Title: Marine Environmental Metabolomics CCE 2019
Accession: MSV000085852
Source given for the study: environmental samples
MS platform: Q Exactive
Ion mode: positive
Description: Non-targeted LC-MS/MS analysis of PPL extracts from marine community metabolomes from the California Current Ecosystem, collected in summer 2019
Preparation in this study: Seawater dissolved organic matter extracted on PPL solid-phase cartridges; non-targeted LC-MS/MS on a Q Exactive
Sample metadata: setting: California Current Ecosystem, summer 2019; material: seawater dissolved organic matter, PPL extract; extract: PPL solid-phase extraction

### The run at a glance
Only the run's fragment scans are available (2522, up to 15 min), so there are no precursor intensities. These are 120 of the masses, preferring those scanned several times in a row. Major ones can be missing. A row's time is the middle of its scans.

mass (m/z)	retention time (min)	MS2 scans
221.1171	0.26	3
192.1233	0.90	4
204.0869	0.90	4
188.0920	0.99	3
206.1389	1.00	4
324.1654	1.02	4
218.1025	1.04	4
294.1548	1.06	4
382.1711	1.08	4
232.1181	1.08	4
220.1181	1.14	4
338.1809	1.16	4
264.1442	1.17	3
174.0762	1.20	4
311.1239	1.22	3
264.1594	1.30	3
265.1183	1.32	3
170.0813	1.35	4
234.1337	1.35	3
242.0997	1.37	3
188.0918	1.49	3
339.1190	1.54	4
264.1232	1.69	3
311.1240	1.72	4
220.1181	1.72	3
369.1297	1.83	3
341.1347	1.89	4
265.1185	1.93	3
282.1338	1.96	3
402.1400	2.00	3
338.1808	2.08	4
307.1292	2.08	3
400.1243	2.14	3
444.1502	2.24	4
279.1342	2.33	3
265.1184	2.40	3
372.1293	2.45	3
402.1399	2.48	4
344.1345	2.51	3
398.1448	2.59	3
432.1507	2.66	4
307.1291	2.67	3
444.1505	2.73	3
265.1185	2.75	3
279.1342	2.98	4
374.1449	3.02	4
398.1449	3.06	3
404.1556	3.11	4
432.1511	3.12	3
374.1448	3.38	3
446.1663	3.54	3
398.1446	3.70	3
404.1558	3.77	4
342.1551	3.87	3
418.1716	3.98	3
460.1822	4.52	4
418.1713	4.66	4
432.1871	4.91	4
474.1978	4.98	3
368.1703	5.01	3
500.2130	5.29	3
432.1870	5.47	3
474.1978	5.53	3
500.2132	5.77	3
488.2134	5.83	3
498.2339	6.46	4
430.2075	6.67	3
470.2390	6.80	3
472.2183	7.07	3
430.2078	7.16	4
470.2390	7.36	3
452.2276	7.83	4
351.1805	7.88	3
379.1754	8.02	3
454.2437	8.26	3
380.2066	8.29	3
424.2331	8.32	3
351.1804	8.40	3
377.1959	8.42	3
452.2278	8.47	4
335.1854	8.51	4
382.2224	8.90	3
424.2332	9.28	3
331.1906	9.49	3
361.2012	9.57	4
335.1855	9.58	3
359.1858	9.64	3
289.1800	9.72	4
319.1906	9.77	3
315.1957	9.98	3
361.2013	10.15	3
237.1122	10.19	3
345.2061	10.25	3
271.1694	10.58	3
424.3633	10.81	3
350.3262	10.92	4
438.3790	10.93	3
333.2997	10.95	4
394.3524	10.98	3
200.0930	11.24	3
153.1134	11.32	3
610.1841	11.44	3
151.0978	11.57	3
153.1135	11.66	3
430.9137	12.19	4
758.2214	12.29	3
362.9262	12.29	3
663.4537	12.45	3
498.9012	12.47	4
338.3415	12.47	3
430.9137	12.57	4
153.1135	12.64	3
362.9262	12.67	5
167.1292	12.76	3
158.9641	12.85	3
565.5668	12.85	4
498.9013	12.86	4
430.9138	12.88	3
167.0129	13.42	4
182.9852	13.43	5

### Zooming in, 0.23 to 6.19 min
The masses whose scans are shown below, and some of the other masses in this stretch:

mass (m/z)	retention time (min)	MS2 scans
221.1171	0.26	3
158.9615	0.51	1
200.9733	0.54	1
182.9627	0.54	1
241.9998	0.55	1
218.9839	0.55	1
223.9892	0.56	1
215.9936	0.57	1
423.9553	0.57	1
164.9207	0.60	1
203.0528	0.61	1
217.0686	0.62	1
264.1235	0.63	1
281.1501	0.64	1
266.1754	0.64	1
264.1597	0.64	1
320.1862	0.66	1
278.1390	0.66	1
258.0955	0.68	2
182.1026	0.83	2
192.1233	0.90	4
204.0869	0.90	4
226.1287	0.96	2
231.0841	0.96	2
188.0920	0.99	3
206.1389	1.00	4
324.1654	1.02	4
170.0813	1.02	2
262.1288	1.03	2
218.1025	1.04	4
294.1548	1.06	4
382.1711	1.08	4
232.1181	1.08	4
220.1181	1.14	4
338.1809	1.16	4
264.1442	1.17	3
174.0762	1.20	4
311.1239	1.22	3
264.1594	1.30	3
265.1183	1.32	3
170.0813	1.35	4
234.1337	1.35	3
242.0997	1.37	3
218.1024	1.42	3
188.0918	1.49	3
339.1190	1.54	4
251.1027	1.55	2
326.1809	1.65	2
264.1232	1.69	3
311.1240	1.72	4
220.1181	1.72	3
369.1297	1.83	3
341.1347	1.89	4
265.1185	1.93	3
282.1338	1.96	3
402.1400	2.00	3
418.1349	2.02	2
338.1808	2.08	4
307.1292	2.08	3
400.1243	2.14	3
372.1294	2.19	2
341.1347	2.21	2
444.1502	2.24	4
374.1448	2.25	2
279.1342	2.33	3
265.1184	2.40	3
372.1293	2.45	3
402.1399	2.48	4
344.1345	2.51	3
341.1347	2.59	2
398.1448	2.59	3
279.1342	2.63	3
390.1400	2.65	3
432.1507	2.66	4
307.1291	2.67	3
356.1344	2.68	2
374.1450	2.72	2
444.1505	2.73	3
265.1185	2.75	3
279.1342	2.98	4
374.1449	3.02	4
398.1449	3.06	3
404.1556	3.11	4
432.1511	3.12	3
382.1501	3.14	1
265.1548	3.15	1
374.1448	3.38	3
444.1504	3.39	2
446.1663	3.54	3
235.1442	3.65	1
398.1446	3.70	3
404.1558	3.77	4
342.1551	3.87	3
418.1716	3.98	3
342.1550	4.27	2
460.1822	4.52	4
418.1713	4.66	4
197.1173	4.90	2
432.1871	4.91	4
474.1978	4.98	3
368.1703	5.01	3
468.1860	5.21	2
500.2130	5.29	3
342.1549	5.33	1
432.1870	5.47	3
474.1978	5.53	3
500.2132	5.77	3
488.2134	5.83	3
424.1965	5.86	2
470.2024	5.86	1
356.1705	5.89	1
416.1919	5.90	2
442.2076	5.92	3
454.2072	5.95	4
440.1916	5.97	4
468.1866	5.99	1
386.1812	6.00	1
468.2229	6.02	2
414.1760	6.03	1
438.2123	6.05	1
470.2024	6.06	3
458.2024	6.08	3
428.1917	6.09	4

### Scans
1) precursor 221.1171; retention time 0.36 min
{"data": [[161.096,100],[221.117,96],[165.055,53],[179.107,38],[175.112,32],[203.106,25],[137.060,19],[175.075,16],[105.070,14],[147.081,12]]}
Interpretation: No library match. Formula: undetermined. Precursor loses C2H2O to 179.107, CH2O2 to 175.112, C4H8 to 165.055, C2H4O2 to 161.096. Low-mass fragments fit 105.070 C8H9+.

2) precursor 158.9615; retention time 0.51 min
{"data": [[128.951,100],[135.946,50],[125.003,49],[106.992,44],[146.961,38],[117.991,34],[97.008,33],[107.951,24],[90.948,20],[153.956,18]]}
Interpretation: Reads as salt cluster ion.

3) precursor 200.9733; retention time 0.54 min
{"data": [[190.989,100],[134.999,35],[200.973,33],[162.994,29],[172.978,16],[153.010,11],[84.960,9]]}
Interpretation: Reads as calcium adduct ion (CaC8H3NO3+).

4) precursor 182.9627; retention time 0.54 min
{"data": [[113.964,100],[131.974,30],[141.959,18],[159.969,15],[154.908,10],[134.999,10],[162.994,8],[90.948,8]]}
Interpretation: Reads as inorganic or metal-containing ion.

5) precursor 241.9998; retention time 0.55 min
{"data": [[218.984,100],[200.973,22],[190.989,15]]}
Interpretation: Reads as inorganic or metal-containing ion.

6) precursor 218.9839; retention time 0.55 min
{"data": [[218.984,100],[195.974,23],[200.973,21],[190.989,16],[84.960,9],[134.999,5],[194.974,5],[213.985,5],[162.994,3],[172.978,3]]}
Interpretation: Reads as inorganic or metal-containing ion.

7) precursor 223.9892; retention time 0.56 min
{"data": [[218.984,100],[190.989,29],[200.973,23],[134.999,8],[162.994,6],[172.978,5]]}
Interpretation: Reads as metal adduct ion.

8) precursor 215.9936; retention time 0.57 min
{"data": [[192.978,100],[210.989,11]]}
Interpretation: Reads as inorganic or metal-containing ion.

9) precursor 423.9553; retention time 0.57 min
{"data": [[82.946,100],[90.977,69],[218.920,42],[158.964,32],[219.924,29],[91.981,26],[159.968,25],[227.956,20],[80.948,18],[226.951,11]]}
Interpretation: Reads as inorganic or metal-containing ion.

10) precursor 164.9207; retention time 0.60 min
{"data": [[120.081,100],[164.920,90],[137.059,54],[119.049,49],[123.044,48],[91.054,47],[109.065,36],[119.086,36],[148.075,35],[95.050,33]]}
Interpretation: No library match. Formula: undetermined.

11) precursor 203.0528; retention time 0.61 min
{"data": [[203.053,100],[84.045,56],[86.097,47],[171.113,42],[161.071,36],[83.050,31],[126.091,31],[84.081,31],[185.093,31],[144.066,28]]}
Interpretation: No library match. Formula: undetermined. Low-mass fragments fit 84.045 C4H6NO+. Commonly read as 84.045 (glutamate or glutamine fragment), though other structures fit.

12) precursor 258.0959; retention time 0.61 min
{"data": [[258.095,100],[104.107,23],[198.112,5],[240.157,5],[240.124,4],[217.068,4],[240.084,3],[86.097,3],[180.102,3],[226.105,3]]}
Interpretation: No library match. Formula: undetermined. Low-mass fragments fit 104.107 C5H14NO+, 86.097 C5H12N+. Commonly read as 104.107 (choline), though other structures fit.

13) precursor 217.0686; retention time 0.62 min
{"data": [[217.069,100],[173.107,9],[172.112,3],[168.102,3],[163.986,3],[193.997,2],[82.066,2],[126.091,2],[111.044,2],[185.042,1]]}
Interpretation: Tentative composition C7H14NaO6+. A better scan would help confirm this.

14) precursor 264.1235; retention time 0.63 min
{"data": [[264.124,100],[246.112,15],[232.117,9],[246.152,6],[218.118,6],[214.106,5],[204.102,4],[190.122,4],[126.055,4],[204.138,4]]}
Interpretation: Composition C14H18NO4+; not identified further. A better scan would help confirm this.
Assigned peaks: 264.124 = C14H18NO4+ (precursor); 218.118 = C13H16NO2+ (loss of CH2O2); 204.102 = C12H14NO2+ (loss of C2H4O2); 190.122 = C12H16NO+ (loss of C2H2O3); 126.055 = C6H8NO2+

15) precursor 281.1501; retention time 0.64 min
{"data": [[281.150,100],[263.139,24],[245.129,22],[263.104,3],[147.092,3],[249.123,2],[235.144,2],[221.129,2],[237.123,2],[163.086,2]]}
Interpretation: Composition C14H21N2O4+; not identified further.

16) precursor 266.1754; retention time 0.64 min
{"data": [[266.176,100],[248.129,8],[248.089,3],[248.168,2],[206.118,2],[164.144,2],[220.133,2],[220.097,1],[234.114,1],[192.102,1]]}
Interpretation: Tentative composition C15H24NO3+.

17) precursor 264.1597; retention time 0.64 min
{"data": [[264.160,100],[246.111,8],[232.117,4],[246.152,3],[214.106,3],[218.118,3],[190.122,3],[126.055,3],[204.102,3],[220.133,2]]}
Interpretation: Tentative composition C15H22NO3+. A better scan would help confirm this.

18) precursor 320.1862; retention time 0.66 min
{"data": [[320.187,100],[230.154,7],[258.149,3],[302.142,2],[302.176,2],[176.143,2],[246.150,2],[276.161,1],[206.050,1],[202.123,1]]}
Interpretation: Tentative composition C18H26NO4+.
Assigned peaks: 320.187 = C18H26NO4+ (precursor); 302.176 = C18H24NO3+ (loss of H2O); 276.161 = C16H22NO3+ (loss of C2H4O); 258.149 = C16H20NO2+ (loss of C2H6O2); 246.150 = C15H20NO2+ (loss of C3H6O2); 230.154 = C15H20NO+ (loss of C3H6O3); 202.123 = C13H16NO+; 176.143 = C12H18N+

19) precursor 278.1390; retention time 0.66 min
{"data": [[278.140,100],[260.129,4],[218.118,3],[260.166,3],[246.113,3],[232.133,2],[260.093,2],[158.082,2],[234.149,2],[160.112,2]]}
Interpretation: Likely formula C15H19NO4 ([M+H]+, ion C15H20NO4+).
Assigned peaks: 278.140 = C15H20NO4+ (precursor); 260.129 = C15H18NO3+ (loss of H2O); 246.113 = C14H16NO3+ (loss of CH4O); 218.118 = C13H16NO2+ (loss of C2H4O2); 160.112 = C11H14N+; 158.082 = C7H12NO3+

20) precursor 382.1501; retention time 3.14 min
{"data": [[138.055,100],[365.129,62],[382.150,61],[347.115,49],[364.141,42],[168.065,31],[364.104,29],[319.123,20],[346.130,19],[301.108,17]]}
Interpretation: Composition C18H24NO8+; not identified further.
Assigned peaks: 382.150 = C18H24NO8+ (precursor); 364.141 = C18H22NO7+ (loss of H2O); 347.115 = C18H19O7+ (loss of H2O + NH3); 346.130 = C18H20NO6+ (loss of 2 H2O); 301.108 = C17H17O5+; 168.065 = C8H10NO3+; 138.055 = C7H8NO2+

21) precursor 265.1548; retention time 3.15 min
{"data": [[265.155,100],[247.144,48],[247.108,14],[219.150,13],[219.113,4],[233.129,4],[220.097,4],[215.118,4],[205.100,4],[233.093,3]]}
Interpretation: Composition C14H21N2O3+; not identified further.
Assigned peaks: 265.155 = C14H21N2O3+ (precursor); 247.144 = C14H19N2O2+ (loss of H2O); 233.129 = C13H17N2O2+ (loss of CH4O); 219.150 = C13H19N2O+ (loss of CH2O2); 219.113 = C12H15N2O2+ (loss of C2H6O); 215.118 = C13H15N2O+

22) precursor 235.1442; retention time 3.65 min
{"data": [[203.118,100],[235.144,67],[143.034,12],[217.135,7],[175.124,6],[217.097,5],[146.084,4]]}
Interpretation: Likely formula C13H18N2O2 ([M+H]+, ion C13H19N2O2+).
Assigned peaks: 235.144 = C13H19N2O2+ (precursor); 217.135 = C13H17N2O+ (loss of H2O); 203.118 = C12H15N2O+ (loss of CH4O); 175.124 = C11H15N2+ (loss of C2H4O2)

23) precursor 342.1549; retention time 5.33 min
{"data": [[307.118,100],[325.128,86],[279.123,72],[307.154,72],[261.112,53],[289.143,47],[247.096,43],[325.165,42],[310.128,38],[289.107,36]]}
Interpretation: Composition C16H24NO7+; not identified further.
Assigned peaks: 289.107 = C16H17O5+ (loss of 2 H2O + NH3); 279.123 = C15H19O5+ (loss of CH5NO2); 261.112 = C15H17O4+

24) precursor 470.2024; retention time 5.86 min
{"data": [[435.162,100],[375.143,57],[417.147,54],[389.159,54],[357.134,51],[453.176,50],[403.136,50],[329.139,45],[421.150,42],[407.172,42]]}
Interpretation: Likely formula C22H28O10 ([M+NH4]+, ion C22H32NO10+).

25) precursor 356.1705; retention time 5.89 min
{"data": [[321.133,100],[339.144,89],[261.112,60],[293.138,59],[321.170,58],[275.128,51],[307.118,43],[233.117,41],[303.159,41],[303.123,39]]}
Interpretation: Likely formula C17H22O7 ([M+NH4]+, ion C17H26NO7+).
Assigned peaks: 307.118 = C16H19O6+; 275.128 = C16H19O4+; 261.112 = C15H17O4+; 233.117 = C14H17O3+

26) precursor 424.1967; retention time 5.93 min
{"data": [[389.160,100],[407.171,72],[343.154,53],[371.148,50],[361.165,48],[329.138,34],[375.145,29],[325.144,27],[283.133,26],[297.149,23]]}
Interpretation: Likely formula C21H26O8 ([M+NH4]+, ion C21H30NO8+).

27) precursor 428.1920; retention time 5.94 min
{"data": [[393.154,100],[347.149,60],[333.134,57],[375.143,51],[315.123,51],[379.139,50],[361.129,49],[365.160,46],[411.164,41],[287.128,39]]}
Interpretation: Likely formula C20H26O9 ([M+NH4]+, ion C20H30NO9+).
Assigned peaks: 365.160 = C19H25O7+ (loss of CH5NO2); 361.129 = C19H21O7+; 347.149 = C19H23O6+; 333.134 = C18H21O6+; 315.123 = C18H19O5+; 287.128 = C17H19O4+

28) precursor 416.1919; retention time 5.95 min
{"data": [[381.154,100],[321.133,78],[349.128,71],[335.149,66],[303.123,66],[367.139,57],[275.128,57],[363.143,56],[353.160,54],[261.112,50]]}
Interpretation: Likely formula C19H26O9 ([M+NH4]+, ion C19H30NO9+).
Assigned peaks: 367.139 = C18H23O8+; 353.160 = C18H25O7+ (loss of CH5NO2); 335.149 = C18H23O6+; 303.123 = C17H19O5+; 275.128 = C16H19O4+

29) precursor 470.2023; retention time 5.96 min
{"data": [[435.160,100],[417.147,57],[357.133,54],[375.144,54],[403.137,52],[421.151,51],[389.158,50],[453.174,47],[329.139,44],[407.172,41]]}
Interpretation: Likely formula C22H28O10 ([M+NH4]+, ion C22H32NO10+).

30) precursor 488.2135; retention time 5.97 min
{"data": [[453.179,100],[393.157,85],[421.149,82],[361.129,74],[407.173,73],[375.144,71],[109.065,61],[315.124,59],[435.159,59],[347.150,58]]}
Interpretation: Likely formula C22H30O11 ([M+NH4]+, ion C22H34NO11+).
Assigned peaks: 453.179 = C22H29O10+ (loss of H2O + NH3); 393.157 = C20H25O8+; 361.129 = C19H21O7+; 347.150 = C19H23O6+; 109.065 = C7H9O+

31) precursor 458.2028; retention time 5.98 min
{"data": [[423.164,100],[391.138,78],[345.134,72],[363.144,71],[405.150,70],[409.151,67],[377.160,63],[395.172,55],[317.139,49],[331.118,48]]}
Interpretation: Likely formula C21H28O10 ([M+NH4]+, ion C21H32NO10+).
Assigned peaks: 409.151 = C20H25O9+; 395.172 = C20H27O8+ (loss of CH5NO2); 377.160 = C20H25O7+; 363.144 = C19H23O7+; 345.134 = C19H21O6+; 331.118 = C18H19O6+; 317.139 = C18H21O5+

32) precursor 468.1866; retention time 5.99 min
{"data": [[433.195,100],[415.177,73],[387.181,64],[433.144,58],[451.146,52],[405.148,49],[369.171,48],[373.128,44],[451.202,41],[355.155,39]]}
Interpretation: Likely formula C22H26O10 ([M+NH4]+, ion C22H30NO10+).

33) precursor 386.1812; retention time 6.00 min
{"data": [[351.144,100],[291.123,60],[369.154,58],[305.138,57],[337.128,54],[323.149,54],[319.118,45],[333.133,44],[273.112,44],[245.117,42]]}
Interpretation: Likely formula C18H24O8 ([M+NH4]+, ion C18H28NO8+).

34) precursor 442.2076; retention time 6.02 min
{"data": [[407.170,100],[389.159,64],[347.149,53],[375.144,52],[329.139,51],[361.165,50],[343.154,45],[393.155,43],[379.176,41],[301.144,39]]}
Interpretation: Likely formula C21H28O9 ([M+NH4]+, ion C21H32NO9+).

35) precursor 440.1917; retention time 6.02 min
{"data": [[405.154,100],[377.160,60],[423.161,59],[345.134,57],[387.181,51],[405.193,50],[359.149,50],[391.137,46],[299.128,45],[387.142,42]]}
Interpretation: Likely formula C21H26O9 ([M+NH4]+, ion C21H30NO9+).

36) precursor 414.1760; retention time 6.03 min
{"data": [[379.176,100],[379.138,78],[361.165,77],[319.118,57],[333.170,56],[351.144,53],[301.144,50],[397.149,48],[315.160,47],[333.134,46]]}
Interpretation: Likely formula C19H24O9 ([M+NH4]+, ion C19H28NO9+).

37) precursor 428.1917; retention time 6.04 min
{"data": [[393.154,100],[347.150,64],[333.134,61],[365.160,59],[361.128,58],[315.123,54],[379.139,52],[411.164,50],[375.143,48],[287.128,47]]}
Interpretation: Likely formula C20H26O9 ([M+NH4]+, ion C20H30NO9+).
Assigned peaks: 379.139 = C19H23O8+; 365.160 = C19H25O7+ (loss of CH5NO2); 361.128 = C19H21O7+; 347.150 = C19H23O6+; 333.134 = C18H21O6+; 315.123 = C18H19O5+; 287.128 = C17H19O4+

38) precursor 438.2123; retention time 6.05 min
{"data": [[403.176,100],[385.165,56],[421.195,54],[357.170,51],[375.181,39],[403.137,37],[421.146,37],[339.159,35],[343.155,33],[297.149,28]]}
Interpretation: Likely formula C22H28O8 ([M+NH4]+, ion C22H32NO8+).

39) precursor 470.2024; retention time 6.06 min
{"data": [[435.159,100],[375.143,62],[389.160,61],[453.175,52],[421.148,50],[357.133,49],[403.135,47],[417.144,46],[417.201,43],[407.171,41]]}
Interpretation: Composition C22H32NO10+; not identified further.

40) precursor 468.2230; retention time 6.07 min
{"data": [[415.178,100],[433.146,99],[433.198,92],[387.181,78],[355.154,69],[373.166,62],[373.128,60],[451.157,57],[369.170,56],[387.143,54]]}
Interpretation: Composition C23H34NO9+; not identified further.

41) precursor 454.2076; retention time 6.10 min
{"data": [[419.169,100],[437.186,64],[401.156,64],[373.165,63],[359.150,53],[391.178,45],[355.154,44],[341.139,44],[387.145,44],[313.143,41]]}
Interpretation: Likely formula C22H28O9 ([M+NH4]+, ion C22H32NO9+).

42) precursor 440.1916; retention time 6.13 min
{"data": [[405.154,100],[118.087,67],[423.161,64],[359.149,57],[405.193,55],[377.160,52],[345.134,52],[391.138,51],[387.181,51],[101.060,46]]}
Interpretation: Composition C21H30NO9+; not identified further.

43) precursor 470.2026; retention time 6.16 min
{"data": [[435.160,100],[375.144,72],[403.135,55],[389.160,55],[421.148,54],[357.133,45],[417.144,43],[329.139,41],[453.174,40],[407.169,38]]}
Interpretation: Composition C22H32NO10+; not identified further.

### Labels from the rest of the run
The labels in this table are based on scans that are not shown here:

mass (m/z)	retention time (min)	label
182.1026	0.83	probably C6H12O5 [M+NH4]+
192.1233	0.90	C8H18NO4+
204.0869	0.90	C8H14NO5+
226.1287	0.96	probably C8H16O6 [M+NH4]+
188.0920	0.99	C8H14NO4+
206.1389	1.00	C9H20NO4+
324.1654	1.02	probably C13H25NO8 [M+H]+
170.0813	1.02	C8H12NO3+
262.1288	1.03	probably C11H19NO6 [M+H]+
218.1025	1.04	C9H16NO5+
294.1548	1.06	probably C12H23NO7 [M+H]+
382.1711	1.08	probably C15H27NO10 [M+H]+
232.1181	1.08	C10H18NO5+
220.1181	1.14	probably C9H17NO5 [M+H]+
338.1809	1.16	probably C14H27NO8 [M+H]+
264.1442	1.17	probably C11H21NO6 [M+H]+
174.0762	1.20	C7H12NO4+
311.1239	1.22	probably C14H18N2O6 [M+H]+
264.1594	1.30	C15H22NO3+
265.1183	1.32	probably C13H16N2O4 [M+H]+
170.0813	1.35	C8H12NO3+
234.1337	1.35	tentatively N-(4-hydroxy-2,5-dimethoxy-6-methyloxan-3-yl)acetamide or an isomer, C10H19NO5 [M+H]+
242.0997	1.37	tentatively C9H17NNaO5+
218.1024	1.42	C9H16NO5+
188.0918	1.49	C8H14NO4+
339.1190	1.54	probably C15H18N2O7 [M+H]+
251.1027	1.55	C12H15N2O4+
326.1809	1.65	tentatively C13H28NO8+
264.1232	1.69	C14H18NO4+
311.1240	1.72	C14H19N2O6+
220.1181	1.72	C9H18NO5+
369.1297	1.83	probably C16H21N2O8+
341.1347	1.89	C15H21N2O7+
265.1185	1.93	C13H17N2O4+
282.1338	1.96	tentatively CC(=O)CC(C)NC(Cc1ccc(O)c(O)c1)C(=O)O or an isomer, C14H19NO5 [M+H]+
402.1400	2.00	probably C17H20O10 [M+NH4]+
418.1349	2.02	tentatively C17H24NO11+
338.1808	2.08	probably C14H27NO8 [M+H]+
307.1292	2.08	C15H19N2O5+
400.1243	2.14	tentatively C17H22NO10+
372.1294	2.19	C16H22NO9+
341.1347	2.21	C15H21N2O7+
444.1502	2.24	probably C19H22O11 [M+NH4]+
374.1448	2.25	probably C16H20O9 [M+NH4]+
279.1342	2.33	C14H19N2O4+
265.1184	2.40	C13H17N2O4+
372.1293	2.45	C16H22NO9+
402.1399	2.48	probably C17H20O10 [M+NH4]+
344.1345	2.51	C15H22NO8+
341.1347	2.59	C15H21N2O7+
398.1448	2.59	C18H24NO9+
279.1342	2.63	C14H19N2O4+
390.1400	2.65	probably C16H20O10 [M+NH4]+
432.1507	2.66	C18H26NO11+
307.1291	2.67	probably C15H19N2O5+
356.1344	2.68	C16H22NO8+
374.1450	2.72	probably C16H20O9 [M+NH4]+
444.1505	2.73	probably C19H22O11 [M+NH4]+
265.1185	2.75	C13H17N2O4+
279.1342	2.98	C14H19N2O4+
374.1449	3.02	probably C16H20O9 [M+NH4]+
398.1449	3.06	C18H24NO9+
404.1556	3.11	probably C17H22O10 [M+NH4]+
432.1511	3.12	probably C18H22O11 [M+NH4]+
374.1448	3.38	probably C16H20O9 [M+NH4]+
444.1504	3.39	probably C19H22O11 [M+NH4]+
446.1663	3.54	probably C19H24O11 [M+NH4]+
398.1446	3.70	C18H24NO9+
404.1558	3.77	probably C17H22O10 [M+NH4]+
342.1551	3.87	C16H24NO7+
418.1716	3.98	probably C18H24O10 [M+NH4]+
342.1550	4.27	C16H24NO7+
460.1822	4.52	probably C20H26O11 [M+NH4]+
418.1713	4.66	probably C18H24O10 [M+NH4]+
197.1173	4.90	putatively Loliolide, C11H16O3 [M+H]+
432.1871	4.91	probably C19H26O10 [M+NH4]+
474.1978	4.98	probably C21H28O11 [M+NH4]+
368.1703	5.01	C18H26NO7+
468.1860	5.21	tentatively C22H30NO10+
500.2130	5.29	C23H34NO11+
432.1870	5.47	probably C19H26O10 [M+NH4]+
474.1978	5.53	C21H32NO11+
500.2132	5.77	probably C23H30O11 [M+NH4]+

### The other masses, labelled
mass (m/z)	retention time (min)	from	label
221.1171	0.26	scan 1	unknown
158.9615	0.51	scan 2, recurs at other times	probably a salt cluster ion (perhaps background, or a peak's tail)
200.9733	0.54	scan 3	probably a calcium adduct ion
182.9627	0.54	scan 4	probably an inorganic or metal-containing ion
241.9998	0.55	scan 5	probably an inorganic or metal-containing ion
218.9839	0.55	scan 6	probably an inorganic or metal-containing ion
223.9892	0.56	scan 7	probably a metal adduct ion
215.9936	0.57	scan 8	probably an inorganic or metal-containing ion
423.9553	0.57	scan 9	probably an inorganic or metal-containing ion
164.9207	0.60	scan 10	unknown
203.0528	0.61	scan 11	unknown
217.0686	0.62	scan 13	tentatively C7H14NaO6+
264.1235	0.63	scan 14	probably C14H18NO4+
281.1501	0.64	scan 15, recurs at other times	probably C14H21N2O4+ (perhaps background, or a peak's tail)
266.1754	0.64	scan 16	tentatively C15H24NO3+
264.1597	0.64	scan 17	tentatively C15H22NO3+
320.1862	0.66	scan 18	tentatively C18H26NO4+
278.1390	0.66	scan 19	probably C15H19NO4 [M+H]+
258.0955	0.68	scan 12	unknown
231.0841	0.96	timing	probably [M+Na]+ of the molecule that gives 226.1287 (C8H16O6)
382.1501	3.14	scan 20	C18H24NO8+
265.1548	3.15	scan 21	C14H21N2O3+
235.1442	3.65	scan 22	probably C13H18N2O2 [M+H]+
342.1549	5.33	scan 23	C16H24NO7+
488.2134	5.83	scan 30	probably C22H30O11 [M+NH4]+
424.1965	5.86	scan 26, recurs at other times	probably C21H26O8 [M+NH4]+ (perhaps background, or a peak's tail)
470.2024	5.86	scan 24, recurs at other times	probably C22H28O10 [M+NH4]+ (perhaps background, or a peak's tail)
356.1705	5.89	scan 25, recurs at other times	probably C17H22O7 [M+NH4]+ (perhaps background, or a peak's tail)
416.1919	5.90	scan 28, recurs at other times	probably C19H26O9 [M+NH4]+ (perhaps background, or a peak's tail)
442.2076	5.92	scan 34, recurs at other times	probably C21H28O9 [M+NH4]+ (perhaps background, or a peak's tail)
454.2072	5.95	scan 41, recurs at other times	probably C22H28O9 [M+NH4]+ (perhaps background, or a peak's tail)
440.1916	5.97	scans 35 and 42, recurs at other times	probably C21H26O9 [M+NH4]+ (perhaps background, or a peak's tail)
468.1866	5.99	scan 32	probably C22H26O10 [M+NH4]+
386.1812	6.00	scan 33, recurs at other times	probably C18H24O8 [M+NH4]+ (perhaps background, or a peak's tail)
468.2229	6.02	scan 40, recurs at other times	probably C23H34NO9+ (perhaps background, or a peak's tail)
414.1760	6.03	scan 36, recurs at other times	probably C19H24O9 [M+NH4]+ (perhaps background, or a peak's tail)
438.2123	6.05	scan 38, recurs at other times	probably C22H28O8 [M+NH4]+ (perhaps background, or a peak's tail)
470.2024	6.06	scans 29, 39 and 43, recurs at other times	probably C22H28O10 [M+NH4]+ (perhaps background, or a peak's tail)
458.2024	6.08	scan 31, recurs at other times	probably C21H28O10 [M+NH4]+ (perhaps background, or a peak's tail)
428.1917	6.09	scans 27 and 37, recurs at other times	probably C20H26O9 [M+NH4]+ (perhaps background, or a peak's tail)

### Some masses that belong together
- At 0.96 min, 2 masses probably come from one molecule, C8H16O6: 226.1287 [M+NH4]+ and 231.0841 [M+Na]+.